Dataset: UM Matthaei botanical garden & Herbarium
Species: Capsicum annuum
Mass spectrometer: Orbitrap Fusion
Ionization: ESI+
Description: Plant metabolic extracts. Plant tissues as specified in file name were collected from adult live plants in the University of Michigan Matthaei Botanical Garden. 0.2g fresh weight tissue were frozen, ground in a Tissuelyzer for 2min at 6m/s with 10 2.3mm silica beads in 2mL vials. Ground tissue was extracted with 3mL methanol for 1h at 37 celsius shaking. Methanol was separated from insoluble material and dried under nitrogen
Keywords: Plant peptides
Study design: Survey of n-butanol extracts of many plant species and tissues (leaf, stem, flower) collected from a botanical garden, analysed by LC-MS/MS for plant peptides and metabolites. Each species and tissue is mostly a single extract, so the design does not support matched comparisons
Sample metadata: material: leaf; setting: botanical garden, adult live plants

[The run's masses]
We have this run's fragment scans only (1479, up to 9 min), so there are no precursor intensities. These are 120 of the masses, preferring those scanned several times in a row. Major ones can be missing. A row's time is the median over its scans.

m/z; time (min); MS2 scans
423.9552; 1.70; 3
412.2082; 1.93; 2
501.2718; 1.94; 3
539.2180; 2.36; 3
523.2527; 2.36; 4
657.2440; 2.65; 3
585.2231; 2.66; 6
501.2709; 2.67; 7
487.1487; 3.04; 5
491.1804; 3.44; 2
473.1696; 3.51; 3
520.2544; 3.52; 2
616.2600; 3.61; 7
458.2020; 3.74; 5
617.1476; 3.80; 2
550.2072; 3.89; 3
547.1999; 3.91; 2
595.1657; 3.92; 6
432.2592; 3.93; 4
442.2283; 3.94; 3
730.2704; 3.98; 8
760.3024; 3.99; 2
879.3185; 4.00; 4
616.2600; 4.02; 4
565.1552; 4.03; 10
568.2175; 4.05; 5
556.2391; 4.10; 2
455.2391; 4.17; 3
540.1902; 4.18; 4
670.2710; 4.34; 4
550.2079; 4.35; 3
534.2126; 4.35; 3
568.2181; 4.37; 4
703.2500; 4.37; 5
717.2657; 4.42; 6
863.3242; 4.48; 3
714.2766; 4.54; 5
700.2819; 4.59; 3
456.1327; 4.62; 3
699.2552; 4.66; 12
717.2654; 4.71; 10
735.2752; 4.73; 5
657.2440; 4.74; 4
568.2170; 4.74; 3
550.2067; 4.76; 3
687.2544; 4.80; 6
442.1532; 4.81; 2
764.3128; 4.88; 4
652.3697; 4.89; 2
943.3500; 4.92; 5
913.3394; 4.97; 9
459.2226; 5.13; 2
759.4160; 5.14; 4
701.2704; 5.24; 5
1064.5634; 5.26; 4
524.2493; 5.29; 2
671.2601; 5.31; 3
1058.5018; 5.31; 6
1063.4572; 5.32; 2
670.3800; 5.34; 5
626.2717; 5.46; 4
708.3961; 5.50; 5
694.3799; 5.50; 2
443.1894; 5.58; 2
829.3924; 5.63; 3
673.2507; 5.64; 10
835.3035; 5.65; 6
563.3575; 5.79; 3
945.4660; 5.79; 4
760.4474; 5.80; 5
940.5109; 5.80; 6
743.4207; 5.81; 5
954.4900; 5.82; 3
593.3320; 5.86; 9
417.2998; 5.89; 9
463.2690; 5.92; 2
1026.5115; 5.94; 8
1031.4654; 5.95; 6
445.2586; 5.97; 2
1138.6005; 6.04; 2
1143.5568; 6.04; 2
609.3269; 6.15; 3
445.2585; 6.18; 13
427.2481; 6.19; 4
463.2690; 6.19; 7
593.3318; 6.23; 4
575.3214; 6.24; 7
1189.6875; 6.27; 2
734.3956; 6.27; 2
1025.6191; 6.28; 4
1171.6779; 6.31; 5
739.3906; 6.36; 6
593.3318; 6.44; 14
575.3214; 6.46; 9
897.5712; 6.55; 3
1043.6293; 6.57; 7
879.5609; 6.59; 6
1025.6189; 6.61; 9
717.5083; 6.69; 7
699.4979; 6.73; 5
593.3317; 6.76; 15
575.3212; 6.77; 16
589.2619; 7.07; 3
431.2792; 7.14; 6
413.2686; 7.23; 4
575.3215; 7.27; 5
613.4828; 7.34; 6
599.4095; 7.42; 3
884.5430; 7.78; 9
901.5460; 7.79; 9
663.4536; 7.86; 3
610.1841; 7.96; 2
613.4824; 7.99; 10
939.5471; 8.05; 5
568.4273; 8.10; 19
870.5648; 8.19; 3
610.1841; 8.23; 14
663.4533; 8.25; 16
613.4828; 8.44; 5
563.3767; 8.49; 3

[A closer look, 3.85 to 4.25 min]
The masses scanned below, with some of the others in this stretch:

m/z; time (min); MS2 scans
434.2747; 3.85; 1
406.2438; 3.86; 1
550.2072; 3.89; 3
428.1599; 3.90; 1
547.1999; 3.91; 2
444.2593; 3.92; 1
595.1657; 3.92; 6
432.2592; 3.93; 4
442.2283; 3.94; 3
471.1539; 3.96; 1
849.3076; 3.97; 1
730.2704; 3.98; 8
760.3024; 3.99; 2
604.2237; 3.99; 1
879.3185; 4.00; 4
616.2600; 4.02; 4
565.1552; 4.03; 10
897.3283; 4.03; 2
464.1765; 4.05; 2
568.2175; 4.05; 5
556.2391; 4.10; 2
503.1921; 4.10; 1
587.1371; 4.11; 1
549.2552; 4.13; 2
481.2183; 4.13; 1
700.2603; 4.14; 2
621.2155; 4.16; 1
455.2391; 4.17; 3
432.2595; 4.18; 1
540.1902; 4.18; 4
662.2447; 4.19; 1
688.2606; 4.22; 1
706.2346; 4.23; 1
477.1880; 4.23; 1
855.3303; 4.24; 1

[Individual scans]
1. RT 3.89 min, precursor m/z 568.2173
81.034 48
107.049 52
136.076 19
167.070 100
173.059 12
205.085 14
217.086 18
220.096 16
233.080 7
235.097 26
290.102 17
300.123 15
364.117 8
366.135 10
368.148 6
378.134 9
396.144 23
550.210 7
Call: Likely formula C30H33NO10 ([M+H]+, ion C30H34NO10+).
Peak formulas, by exact mass: m/z 81.034 C5H5O+ | m/z 107.049 C7H7O+ | m/z 136.076 C8H10NO+ | m/z 167.070 C9H11O3+ | m/z 173.059 C11H9O2+ | m/z 205.085 C12H13O3+ | m/z 217.086 C13H13O3+ | m/z 220.096 C12H14NO3+ | m/z 233.080 C13H13O4+ | m/z 235.097 C13H15O4+ | m/z 290.102 C15H16NO5+ | m/z 300.123 C17H18NO4+ | m/z 364.117 C21H18NO5+ | m/z 366.135 C21H20NO5+ | m/z 368.148 C21H22NO5+ | m/z 378.134 C22H20NO5+ | m/z 396.144 C22H22NO6+

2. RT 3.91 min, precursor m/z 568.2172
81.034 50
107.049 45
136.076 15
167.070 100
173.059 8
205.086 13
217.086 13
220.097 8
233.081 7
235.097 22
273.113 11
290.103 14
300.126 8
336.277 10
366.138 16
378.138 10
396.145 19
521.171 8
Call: Likely formula C30H33NO10 ([M+H]+, ion C30H34NO10+).
Peak formulas, by exact mass: m/z 81.034 C5H5O+ | m/z 107.049 C7H7O+ | m/z 136.076 C8H10NO+ | m/z 167.070 C9H11O3+ | m/z 173.059 C11H9O2+ | m/z 205.086 C12H13O3+ | m/z 217.086 C13H13O3+ | m/z 220.097 C12H14NO3+ | m/z 233.081 C13H13O4+ | m/z 235.097 C13H15O4+ | m/z 273.113 C16H17O4+ | m/z 290.103 C15H16NO5+ | m/z 396.145 C22H22NO6+

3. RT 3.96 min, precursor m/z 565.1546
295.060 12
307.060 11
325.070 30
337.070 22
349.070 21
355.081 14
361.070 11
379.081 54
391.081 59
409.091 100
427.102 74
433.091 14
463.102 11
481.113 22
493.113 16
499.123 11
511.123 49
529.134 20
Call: Level 2: Isoschaftoside | C26H28O14 | [M+H]+ | C1(O)C(CO)OC(c2c(O)c(C3OCC(O)C(O)C3O)c(O)c3c(=O)cc(-c4ccc(O)cc4)oc23)C(O)C1O Alternative with the same formula: Schaftoside (O=c1cc(-c2ccc(O)cc2)oc2c(C3OCC(O)C(O)C3O)c(O)c(C3OC(CO)C(O)C(O)C3O)c(O)c12). Class: Phenylpropanoids and polyketides > Flavonoids.
Peak formulas, by exact mass: m/z 295.060 C17H11O5+ | m/z 307.060 C18H11O5+ | m/z 325.070 C18H13O6+ | m/z 337.070 C19H13O6+ | m/z 355.081 C19H15O7+ | m/z 427.102 C22H19O9+ | m/z 433.091 C24H17O8+ | m/z 463.102 C25H19O9+ | m/z 481.113 C25H21O10+ | m/z 493.113 C26H21O10+ | m/z 499.123 C25H23O11+ | m/z 511.123 C26H23O11+ | m/z 529.134 C26H25O12+

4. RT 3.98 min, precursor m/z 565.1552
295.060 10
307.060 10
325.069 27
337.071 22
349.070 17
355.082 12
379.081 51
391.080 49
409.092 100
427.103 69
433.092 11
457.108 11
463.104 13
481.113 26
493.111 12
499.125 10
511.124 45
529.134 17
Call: [M+H]+ of Isoschaftoside (C26H28O14); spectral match. O=c1cc(-c2ccc(O)cc2)oc2c(C3OC(CO)C(O)C(O)C3O)c(O)c(C3OCC(O)C(O)C3O)c(O)c12 Could also be Schaftoside (O=c1cc(-c2ccc(O)cc2)oc2c(C3OCC(O)C(O)C3O)c(O)c(C3OC(CO)C(O)C(O)C3O)c(O)c12). (Flavonoids).
Peak formulas, by exact mass: m/z 295.060 C17H11O5+ | m/z 307.060 C18H11O5+ | m/z 337.071 C19H13O6+ | m/z 355.082 C19H15O7+ | m/z 427.103 C22H19O9+ | m/z 433.092 C24H17O8+ | m/z 463.104 C25H19O9+ | m/z 481.113 C25H21O10+ | m/z 499.125 C25H23O11+ | m/z 511.124 C26H23O11+ | m/z 529.134 C26H25O12+

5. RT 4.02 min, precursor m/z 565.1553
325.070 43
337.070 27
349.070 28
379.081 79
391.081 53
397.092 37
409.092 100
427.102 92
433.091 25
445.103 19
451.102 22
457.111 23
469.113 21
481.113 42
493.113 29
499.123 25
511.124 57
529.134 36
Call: Putatively Isoschaftoside (C26H28O14, [M+H]+): c12c(O)c(C3OCC(O)C(O)C3O)c(O)c(C3OC(CO)C(O)C(O)C3O)c1oc(-c1ccc(O)cc1)cc2=O The isomer Schaftoside (O=c1cc(-c2ccc(O)cc2)oc2c(C3OCC(O)C(O)C3O)c(O)c(C3OC(CO)C(O)C(O)C3O)c(O)c12) fits about as well.
Peak formulas, by exact mass: m/z 325.070 C18H13O6+ | m/z 337.070 C19H13O6+ | m/z 397.092 C21H17O8+ | m/z 427.102 C22H19O9+ | m/z 433.091 C24H17O8+ | m/z 451.102 C24H19O9+ | m/z 469.113 C24H21O10+ | m/z 481.113 C25H21O10+ | m/z 493.113 C26H21O10+ | m/z 499.123 C25H23O11+ | m/z 511.124 C26H23O11+ | m/z 529.134 C26H25O12+

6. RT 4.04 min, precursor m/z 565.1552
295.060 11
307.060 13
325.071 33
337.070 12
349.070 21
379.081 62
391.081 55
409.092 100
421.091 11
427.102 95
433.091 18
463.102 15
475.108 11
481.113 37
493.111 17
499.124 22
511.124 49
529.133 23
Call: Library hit: Isoschaftoside; C26H28O14; [M+H]+; O=c1cc(-c2ccc(O)cc2)oc2c(C3OC(CO)C(O)C(O)C3O)c(O)c(C3OCC(O)C(O)C3O)c(O)c12. Could also be Schaftoside (O=c1cc(-c2ccc(O)cc2)oc2c(C3OCC(O)C(O)C3O)c(O)c(C3OC(CO)C(O)C(O)C3O)c(O)c12).
Peak formulas, by exact mass: m/z 295.060 C17H11O5+ | m/z 307.060 C18H11O5+ | m/z 325.071 C18H13O6+ | m/z 337.070 C19H13O6+ | m/z 427.102 C22H19O9+ | m/z 433.091 C24H17O8+ | m/z 463.102 C25H19O9+ | m/z 475.108 C19H23O14+ | m/z 481.113 C25H21O10+ | m/z 499.124 C25H23O11+ | m/z 511.124 C26H23O11+ | m/z 529.133 C26H25O12+

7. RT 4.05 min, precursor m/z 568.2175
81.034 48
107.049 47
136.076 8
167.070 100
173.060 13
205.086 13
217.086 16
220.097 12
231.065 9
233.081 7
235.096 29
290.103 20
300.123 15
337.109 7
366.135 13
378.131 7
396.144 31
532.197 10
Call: Likely formula C30H33NO10 ([M+H]+, ion C30H34NO10+).
Peak formulas, by exact mass: m/z 81.034 C5H5O+ | m/z 107.049 C7H7O+ | m/z 136.076 C8H10NO+ | m/z 167.070 C9H11O3+ | m/z 173.060 C11H9O2+ | m/z 205.086 C12H13O3+ | m/z 217.086 C13H13O3+ | m/z 220.097 C12H14NO3+ | m/z 231.065 C13H11O4+ | m/z 233.081 C13H13O4+ | m/z 235.096 C13H15O4+ | m/z 290.103 C15H16NO5+ | m/z 300.123 C17H18NO4+ | m/z 366.135 C21H20NO5+ | m/z 396.144 C22H22NO6+ | m/z 532.197 C30H30NO8+

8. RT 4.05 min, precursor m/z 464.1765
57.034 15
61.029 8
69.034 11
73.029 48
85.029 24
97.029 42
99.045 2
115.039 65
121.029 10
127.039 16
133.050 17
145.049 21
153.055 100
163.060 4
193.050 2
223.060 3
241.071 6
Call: Gaultherin, C19H26O12, [M+NH4]+, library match (level 2). SMILES COC(=O)c1ccccc1OC1OC(COC2OCC(O)C(O)C2O)C(O)C(O)C1O Regioisomers cannot be ruled out by MS2. Belongs to Organic oxygen compounds > Organooxygen compounds.
Peak formulas, by exact mass: m/z 57.034 C3H5O+ | m/z 61.029 C2H5O2+ | m/z 69.034 C4H5O+ | m/z 73.029 C3H5O2+ | m/z 85.029 C4H5O2+ | m/z 97.029 C5H5O2+ | m/z 99.045 C5H7O2+ | m/z 115.039 C5H7O3+ | m/z 121.029 C7H5O2+ | m/z 127.039 C6H7O3+ | m/z 133.050 C5H9O4+ | m/z 145.049 C6H9O4+ | m/z 153.055 C8H9O3+ | m/z 163.060 C6H11O5+ | m/z 193.050 C10H9O4+ | m/z 223.060 C11H11O5+ | m/z 241.071 C11H13O6+

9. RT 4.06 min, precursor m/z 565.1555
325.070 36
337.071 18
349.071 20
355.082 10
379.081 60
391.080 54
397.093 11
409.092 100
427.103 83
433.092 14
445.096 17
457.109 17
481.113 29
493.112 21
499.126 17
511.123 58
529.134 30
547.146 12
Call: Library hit: Isoschaftoside; C26H28O14; [M+H]+; O=c1cc(-c2ccc(O)cc2)oc2c(C3OC(CO)C(O)C(O)C3O)c(O)c(C3OCC(O)C(O)C3O)c(O)c12. Alternative with the same formula: Schaftoside (O=c1cc(-c2ccc(O)cc2)oc2c(C3OCC(O)C(O)C3O)c(O)c(C3OC(CO)C(O)C(O)C3O)c(O)c12). (Phenylpropanoids and polyketides / Flavonoids).
Peak formulas, by exact mass: m/z 325.070 C18H13O6+ | m/z 337.071 C19H13O6+ | m/z 355.082 C19H15O7+ | m/z 427.103 C22H19O9+ | m/z 433.092 C24H17O8+ | m/z 481.113 C25H21O10+ | m/z 493.112 C26H21O10+ | m/z 511.123 C26H23O11+ | m/z 529.134 C26H25O12+

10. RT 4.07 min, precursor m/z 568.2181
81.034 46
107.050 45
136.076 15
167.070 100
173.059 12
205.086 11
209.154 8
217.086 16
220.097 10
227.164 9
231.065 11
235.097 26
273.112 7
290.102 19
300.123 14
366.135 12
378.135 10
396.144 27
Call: Likely formula C30H33NO10 ([M+H]+, ion C30H34NO10+).
Peak formulas, by exact mass: m/z 81.034 C5H5O+ | m/z 107.050 C7H7O+ | m/z 136.076 C8H10NO+ | m/z 167.070 C9H11O3+ | m/z 173.059 C11H9O2+ | m/z 205.086 C12H13O3+ | m/z 209.154 C13H21O2+ | m/z 217.086 C13H13O3+ | m/z 220.097 C12H14NO3+ | m/z 227.164 C13H23O3+ | m/z 231.065 C13H11O4+ | m/z 235.097 C13H15O4+ | m/z 273.112 C16H17O4+ | m/z 290.102 C15H16NO5+ | m/z 300.123 C17H18NO4+ | m/z 366.135 C21H20NO5+ | m/z 396.144 C22H22NO6+

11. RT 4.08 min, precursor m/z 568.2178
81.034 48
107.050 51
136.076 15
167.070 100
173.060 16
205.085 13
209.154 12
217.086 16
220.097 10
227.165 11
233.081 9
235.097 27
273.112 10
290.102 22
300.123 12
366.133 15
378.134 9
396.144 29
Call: Likely formula C30H33NO10 ([M+H]+, ion C30H34NO10+).
Peak formulas, by exact mass: m/z 81.034 C5H5O+ | m/z 107.050 C7H7O+ | m/z 136.076 C8H10NO+ | m/z 167.070 C9H11O3+ | m/z 173.060 C11H9O2+ | m/z 205.085 C12H13O3+ | m/z 209.154 C13H21O2+ | m/z 217.086 C13H13O3+ | m/z 220.097 C12H14NO3+ | m/z 227.165 C13H23O3+ | m/z 233.081 C13H13O4+ | m/z 235.097 C13H15O4+ | m/z 273.112 C16H17O4+ | m/z 290.102 C15H16NO5+ | m/z 300.123 C17H18NO4+ | m/z 366.133 C21H20NO5+ | m/z 378.134 C22H20NO5+ | m/z 396.144 C22H22NO6+

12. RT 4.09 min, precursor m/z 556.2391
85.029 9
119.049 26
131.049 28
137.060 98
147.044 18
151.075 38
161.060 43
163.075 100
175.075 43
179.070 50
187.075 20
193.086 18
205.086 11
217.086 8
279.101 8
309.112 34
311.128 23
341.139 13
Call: Tentatively COc1cc(C(OC2OC(CO)C(O)C(O)C2O)C(CO)Oc2ccc(C=CCO)cc2OC)ccc1O or a related isomer (C26H34O12, [M+NH4]+).
Peak formulas, by exact mass: m/z 85.029 C4H5O2+ | m/z 119.049 C8H7O+ | m/z 131.049 C9H7O+ | m/z 137.060 C8H9O2+ | m/z 147.044 C9H7O2+ | m/z 151.075 C9H11O2+ | m/z 161.060 C10H9O2+ | m/z 163.075 C10H11O2+ | m/z 175.075 C11H11O2+ | m/z 179.070 C10H11O3+ | m/z 187.075 C12H11O2+ | m/z 193.086 C11H13O3+ | m/z 205.086 C12H13O3+ | m/z 217.086 C13H13O3+ | m/z 279.101 C18H15O3+

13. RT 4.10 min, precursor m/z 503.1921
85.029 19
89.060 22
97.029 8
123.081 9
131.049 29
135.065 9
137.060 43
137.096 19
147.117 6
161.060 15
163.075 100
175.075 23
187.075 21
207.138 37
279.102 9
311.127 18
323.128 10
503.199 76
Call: Tentative formulas, best first: C26H31O10+, score 0.54. If C26H31O10+: fragments: 323.128 C20H19O4+, 279.102 C18H15O3+, 207.138 C13H19O2+, 187.075 C12H11O2+, 175.075 C11H11O2+, 163.075 C10H11O2+, 161.060 C10H9O2+, 147.117 C11H15+, 137.096 C9H13O+, 137.060 C8H9O2+, 135.065 C5H11O4+, 131.049 C9H7O+, 123.081 C8H11O+, 97.029 C5H5O2+, 89.060 C4H9O2+, 85.029 C4H5O2+. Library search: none.

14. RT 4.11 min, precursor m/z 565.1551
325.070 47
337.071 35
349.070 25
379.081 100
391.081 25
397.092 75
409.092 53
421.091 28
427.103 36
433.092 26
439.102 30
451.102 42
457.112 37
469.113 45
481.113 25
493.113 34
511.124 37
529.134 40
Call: Composition C26H29O14+; not identified further. Class: Flavonoids.
Peak formulas, by exact mass: m/z 325.070 C18H13O6+ | m/z 337.071 C19H13O6+ | m/z 397.092 C21H17O8+ | m/z 421.091 C23H17O8+ | m/z 427.103 C22H19O9+ | m/z 433.092 C24H17O8+ | m/z 439.102 C23H19O9+ | m/z 451.102 C24H19O9+ | m/z 457.112 C23H21O10+ | m/z 469.113 C24H21O10+ | m/z 481.113 C25H21O10+ | m/z 493.113 C26H21O10+ | m/z 511.124 C26H23O11+ | m/z 529.134 C26H25O12+

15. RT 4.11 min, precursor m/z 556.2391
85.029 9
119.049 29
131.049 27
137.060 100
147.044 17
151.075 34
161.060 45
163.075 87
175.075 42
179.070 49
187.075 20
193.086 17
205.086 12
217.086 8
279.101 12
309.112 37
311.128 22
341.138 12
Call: Tentatively COc1cc(C(OC2OC(CO)C(O)C(O)C2O)C(CO)Oc2ccc(C=CCO)cc2OC)ccc1O or a related isomer (C26H34O12, [M+NH4]+).
Peak formulas, by exact mass: m/z 85.029 C4H5O2+ | m/z 119.049 C8H7O+ | m/z 131.049 C9H7O+ | m/z 137.060 C8H9O2+ | m/z 147.044 C9H7O2+ | m/z 151.075 C9H11O2+ | m/z 161.060 C10H9O2+ | m/z 163.075 C10H11O2+ | m/z 175.075 C11H11O2+ | m/z 179.070 C10H11O3+ | m/z 187.075 C12H11O2+ | m/z 193.086 C11H13O3+ | m/z 205.086 C12H13O3+ | m/z 217.086 C13H13O3+ | m/z 279.101 C18H15O3+

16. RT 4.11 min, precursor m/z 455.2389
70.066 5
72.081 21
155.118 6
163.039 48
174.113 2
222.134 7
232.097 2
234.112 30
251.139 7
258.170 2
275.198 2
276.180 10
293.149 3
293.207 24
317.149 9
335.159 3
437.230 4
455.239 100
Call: Likely formula C22H34N2O8 ([M+H]+, ion C22H35N2O8+).
Peak formulas, by exact mass: m/z 70.066 C4H8N+ | m/z 72.081 C4H10N+ | m/z 155.118 C8H15N2O+ | m/z 163.039 C9H7O3+ | m/z 222.134 C9H20NO5+ | m/z 232.097 C13H14NO3+ | m/z 234.112 C13H16NO3+ | m/z 251.139 C13H19N2O3+ | m/z 276.180 C13H26NO5+ | m/z 293.149 C15H21N2O4+ | m/z 293.207 C13H29N2O5+ | m/z 455.239 precursor

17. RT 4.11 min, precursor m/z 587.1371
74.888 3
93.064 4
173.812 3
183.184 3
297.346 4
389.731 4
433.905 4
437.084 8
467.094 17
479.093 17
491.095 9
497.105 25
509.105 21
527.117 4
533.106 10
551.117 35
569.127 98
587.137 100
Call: Appears at about the same time as scan 3, and together they fit one molecule, C26H28O14, as [M+H]+ there and [M+Na]+ here. From this scan alone: [M+Na]+ of C26H28O14; best candidate, uncertain: Schaftoside, O=c1cc(-c2ccc(O)cc2)oc2c(C3OCC(O)C(O)C3O)c(O)c(C3OC(CO)C(O)C(O)C3O)c(O)c12.
Peak formulas, by exact mass: m/z 437.084 C21H18NaO9+ | m/z 467.094 C22H20NaO10+ | m/z 497.105 C23H22NaO11+ | m/z 509.105 C24H22NaO11+ | m/z 527.117 C24H24NaO12+ | m/z 569.127 C26H26NaO13+ | m/z 587.137 precursor
Possible structures for C26H28O14 [M+Na]+ (probability): Schaftoside, O=c1cc(-c2ccc(O)cc2)oc2c(C3OCC(O)C(O)C3O)c(O)c(C3OC(CO)C(O)C(O)C3O)c(O)c12 (61%) | Isoschaftoside, O=c1cc(-c2ccc(O)cc2)oc2c(C3OC(CO)C(O)C(O)C3O)c(O)c(C3OCC(O)C(O)C3O)c(O)c12 (11%) | COc1ccc(-c2cc(=O)c3c(O)c(C4OCC(O)C(O)C4O)c(O)c(C4OCC(O)C(O)C4O)c3o2)cc1O (3%) | something else (25%)

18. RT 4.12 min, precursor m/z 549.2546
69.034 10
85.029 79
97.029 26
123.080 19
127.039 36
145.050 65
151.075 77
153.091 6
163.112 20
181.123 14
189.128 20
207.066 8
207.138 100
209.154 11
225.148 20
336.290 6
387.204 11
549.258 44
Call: Composition C25H41O13+; not identified further.
Peak formulas, by exact mass: m/z 69.034 C4H5O+ | m/z 85.029 C4H5O2+ | m/z 97.029 C5H5O2+ | m/z 123.080 C8H11O+ | m/z 127.039 C6H7O3+ | m/z 145.050 C6H9O4+ | m/z 151.075 C9H11O2+ | m/z 153.091 C9H13O2+ | m/z 163.112 C11H15O+ | m/z 181.123 C11H17O2+ | m/z 189.128 C13H17O+ | m/z 207.066 C11H11O4+ | m/z 207.138 C13H19O2+ | m/z 209.154 C13H21O2+ | m/z 225.148 C13H21O3+ | m/z 549.258 precursor

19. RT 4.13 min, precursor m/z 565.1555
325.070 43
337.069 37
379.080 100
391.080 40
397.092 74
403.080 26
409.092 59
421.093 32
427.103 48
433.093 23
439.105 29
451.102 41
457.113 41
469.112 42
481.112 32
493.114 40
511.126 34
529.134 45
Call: Composition C26H29O14+; not identified further. Class: Flavonoids.
Peak formulas, by exact mass: m/z 325.070 C18H13O6+ | m/z 397.092 C21H17O8+ | m/z 421.093 C23H17O8+ | m/z 427.103 C22H19O9+ | m/z 433.093 C24H17O8+ | m/z 451.102 C24H19O9+ | m/z 457.113 C23H21O10+ | m/z 469.112 C24H21O10+ | m/z 481.112 C25H21O10+ | m/z 493.114 C26H21O10+ | m/z 529.134 C26H25O12+

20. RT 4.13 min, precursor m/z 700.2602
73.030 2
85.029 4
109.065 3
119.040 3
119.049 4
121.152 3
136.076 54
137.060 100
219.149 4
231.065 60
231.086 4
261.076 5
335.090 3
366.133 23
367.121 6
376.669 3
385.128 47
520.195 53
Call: Small ions: 137.060 C8H9O2+, 136.076 C8H10NO+. No confident formula. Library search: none.

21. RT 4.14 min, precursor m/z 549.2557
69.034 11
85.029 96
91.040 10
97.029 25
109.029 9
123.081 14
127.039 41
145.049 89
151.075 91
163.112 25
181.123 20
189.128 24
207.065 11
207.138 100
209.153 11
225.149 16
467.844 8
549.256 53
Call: Composition C25H41O13+; not identified further.
Peak formulas, by exact mass: m/z 69.034 C4H5O+ | m/z 85.029 C4H5O2+ | m/z 91.040 C3H7O3+ | m/z 97.029 C5H5O2+ | m/z 109.029 C6H5O2+ | m/z 123.081 C8H11O+ | m/z 127.039 C6H7O3+ | m/z 145.049 C6H9O4+ | m/z 151.075 C9H11O2+ | m/z 163.112 C11H15O+ | m/z 181.123 C11H17O2+ | m/z 189.128 C13H17O+ | m/z 207.065 C11H11O4+ | m/z 207.138 C13H19O2+ | m/z 209.153 C13H21O2+ | m/z 225.149 C13H21O3+ | m/z 549.256 precursor

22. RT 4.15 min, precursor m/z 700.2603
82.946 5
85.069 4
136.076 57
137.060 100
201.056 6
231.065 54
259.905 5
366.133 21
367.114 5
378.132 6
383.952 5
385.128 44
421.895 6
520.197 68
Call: Neutral losses: C6H12O6 to 520.197. Small ions: 136.076 C8H10NO+. No confident formula. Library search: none.

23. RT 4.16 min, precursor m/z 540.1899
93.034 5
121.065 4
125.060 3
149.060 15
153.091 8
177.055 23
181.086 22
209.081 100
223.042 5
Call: Small ions: 153.091 C9H13O2+. Tentative formulas, best first: C28H31ClN3O6+, score 0.13. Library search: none.

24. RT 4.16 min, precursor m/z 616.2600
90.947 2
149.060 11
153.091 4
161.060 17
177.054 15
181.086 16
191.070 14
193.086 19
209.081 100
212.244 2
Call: Tentatively COc1cc(C=CCO)cc(OC)c1OC(CO)C(O)c1cc(OC)c(OC2OC(CO)C(O)C(O)C2O)c(OC)c1 or a related isomer (C28H38O14, [M+NH4]+). Class: Lignan glycosides.
Peak formulas, by exact mass: m/z 149.060 C9H9O2+ | m/z 161.060 C10H9O2+ | m/z 177.054 C10H9O3+ | m/z 181.086 C10H13O3+ | m/z 191.070 C11H11O3+ | m/z 193.086 C11H13O3+ | m/z 209.081 C11H13O4+
Possible structures for C28H38O14 [M+NH4]+ (probability): COc1cc(C=CCO)cc(OC)c1OC(CO)C(O)c1cc(OC)c(OC2OC(CO)C(O)C(O)C2O)c(OC)c1 (11%) | COc1cc(C(O)C(COC2OC(CO)C(O)C(O)C2O)Oc2c(OC)cc(C=CCO)cc2OC)cc(OC)c1O (9%) | COc1cc(C(O)C(CO)Oc2c(OC)cc(C=CCOC3OC(CO)C(O)C(O)C3O)cc2OC)cc(OC)c1O (4%) | COc1cc(C(O)C(COC2C(O)OC(CO)C(O)C2O)Oc2c(OC)cc(C=CCO)cc2OC)cc(OC)c1O (3%) | something else (73%)

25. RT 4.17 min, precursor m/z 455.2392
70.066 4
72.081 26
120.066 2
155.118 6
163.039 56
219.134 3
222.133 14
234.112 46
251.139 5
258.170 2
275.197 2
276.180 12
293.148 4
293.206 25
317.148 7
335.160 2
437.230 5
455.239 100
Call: Likely formula C22H34N2O8 ([M+H]+, ion C22H35N2O8+).
Peak formulas, by exact mass: m/z 70.066 C4H8N+ | m/z 72.081 C4H10N+ | m/z 155.118 C8H15N2O+ | m/z 163.039 C9H7O3+ | m/z 219.134 C9H19N2O4+ | m/z 222.133 C9H20NO5+ | m/z 234.112 C13H16NO3+ | m/z 251.139 C13H19N2O3+ | m/z 275.197 C13H27N2O4+ | m/z 276.180 C13H26NO5+ | m/z 293.206 C13H29N2O5+ | m/z 317.148 C14H23NO7+• | m/z 455.239 precursor

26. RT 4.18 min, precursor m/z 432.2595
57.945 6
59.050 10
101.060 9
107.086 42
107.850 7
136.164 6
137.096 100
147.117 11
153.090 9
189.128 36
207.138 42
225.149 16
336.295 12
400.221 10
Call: Tentative composition C21H38NO8+.
Peak formulas, by exact mass: m/z 59.050 C3H7O+ | m/z 101.060 C5H9O2+ | m/z 107.086 C8H11+ | m/z 137.096 C9H13O+ | m/z 147.117 C11H15+ | m/z 189.128 C13H17O+ | m/z 207.138 C13H19O2+ | m/z 225.149 C13H21O3+

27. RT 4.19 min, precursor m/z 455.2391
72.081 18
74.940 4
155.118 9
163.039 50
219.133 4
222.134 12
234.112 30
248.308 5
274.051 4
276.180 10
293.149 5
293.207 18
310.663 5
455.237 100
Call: Likely formula C22H34N2O8 ([M+H]+, ion C22H35N2O8+).
Peak formulas, by exact mass: m/z 72.081 C4H10N+ | m/z 155.118 C8H15N2O+ | m/z 163.039 C9H7O3+ | m/z 222.134 C9H20NO5+ | m/z 234.112 C13H16NO3+ | m/z 276.180 C13H26NO5+ | m/z 293.149 C15H21N2O4+ | m/z 293.207 C13H29N2O5+ | m/z 455.237 precursor

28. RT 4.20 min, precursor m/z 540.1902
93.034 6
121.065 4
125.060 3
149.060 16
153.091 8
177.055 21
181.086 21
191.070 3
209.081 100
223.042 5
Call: Tentative formulas, best first: C19H35NNaO15+, score 0.54; C25H34NO10S+, score 0.40. Top candidate: [M+Na]+ of C19H35NO15. If C19H35NNaO15+: fragments: 223.042 C5H12NaO8+, 209.081 C11H13O4+, 181.086 C10H13O3+, 177.055 C10H9O3+, 153.091 C9H13O2+, 149.060 C9H9O2+, 93.034 C6H5O+. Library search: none.

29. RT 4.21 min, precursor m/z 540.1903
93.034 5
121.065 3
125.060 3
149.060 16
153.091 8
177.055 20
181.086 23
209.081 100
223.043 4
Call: Tentative formulas, best first: C19H35NNaO15+, score 0.50; C25H34NO10S+, score 0.34. Top candidate: [M+Na]+ of C19H35NO15. If C19H35NNaO15+: assigned ions: 223.043 C5H12NaO8+, 209.081 C11H13O4+, 181.086 C10H13O3+, 177.055 C10H9O3+, 153.091 C9H13O2+, 149.060 C9H9O2+, 93.034 C6H5O+. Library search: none.

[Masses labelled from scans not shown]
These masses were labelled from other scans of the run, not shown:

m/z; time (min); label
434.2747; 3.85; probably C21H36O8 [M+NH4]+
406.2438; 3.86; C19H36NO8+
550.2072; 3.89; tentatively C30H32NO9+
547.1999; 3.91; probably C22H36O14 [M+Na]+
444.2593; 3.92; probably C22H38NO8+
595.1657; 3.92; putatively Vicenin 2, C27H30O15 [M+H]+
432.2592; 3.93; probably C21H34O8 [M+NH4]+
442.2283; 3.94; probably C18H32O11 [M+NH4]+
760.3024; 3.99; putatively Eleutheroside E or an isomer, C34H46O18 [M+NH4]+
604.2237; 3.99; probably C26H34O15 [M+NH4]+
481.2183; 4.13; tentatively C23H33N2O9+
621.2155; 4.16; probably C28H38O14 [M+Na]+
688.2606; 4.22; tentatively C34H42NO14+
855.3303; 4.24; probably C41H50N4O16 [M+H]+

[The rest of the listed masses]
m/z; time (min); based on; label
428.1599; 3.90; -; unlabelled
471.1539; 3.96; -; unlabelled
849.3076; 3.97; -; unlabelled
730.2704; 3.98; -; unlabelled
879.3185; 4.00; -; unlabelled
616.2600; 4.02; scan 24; tentatively COc1cc(C=CCO)cc(OC)c1OC(CO)C(O)c1cc(OC)c(OC2OC(CO)C(O)C(O)C2O)c(OC)c1 or an isomer, C28H38O14 [M+NH4]+
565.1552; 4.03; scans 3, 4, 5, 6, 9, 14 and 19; putatively Isoschaftoside or an isomer, C26H28O14 [M+H]+
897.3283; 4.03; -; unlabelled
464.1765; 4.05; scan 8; putatively Gaultherin or an isomer, C19H26O12 [M+NH4]+
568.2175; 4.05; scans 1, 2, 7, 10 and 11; probably C30H33NO10 [M+H]+
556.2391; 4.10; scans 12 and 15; tentatively COc1cc(C(OC2OC(CO)C(O)C(O)C2O)C(CO)Oc2ccc(C=CCO)cc2OC)ccc1O or an isomer, C26H34O12 [M+NH4]+
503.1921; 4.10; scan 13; unlabelled
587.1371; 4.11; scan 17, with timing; tentatively Schaftoside, C26H28O14 [M+Na]+, though it may just be [M+Na]+ of the molecule that gives 565.1552 (putatively Isoschaftoside or an isomer)
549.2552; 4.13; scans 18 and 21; C25H41O13+
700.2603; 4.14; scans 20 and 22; unlabelled
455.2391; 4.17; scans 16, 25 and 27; probably C22H34N2O8 [M+H]+
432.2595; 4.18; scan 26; tentatively C21H38NO8+
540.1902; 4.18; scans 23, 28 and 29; unlabelled
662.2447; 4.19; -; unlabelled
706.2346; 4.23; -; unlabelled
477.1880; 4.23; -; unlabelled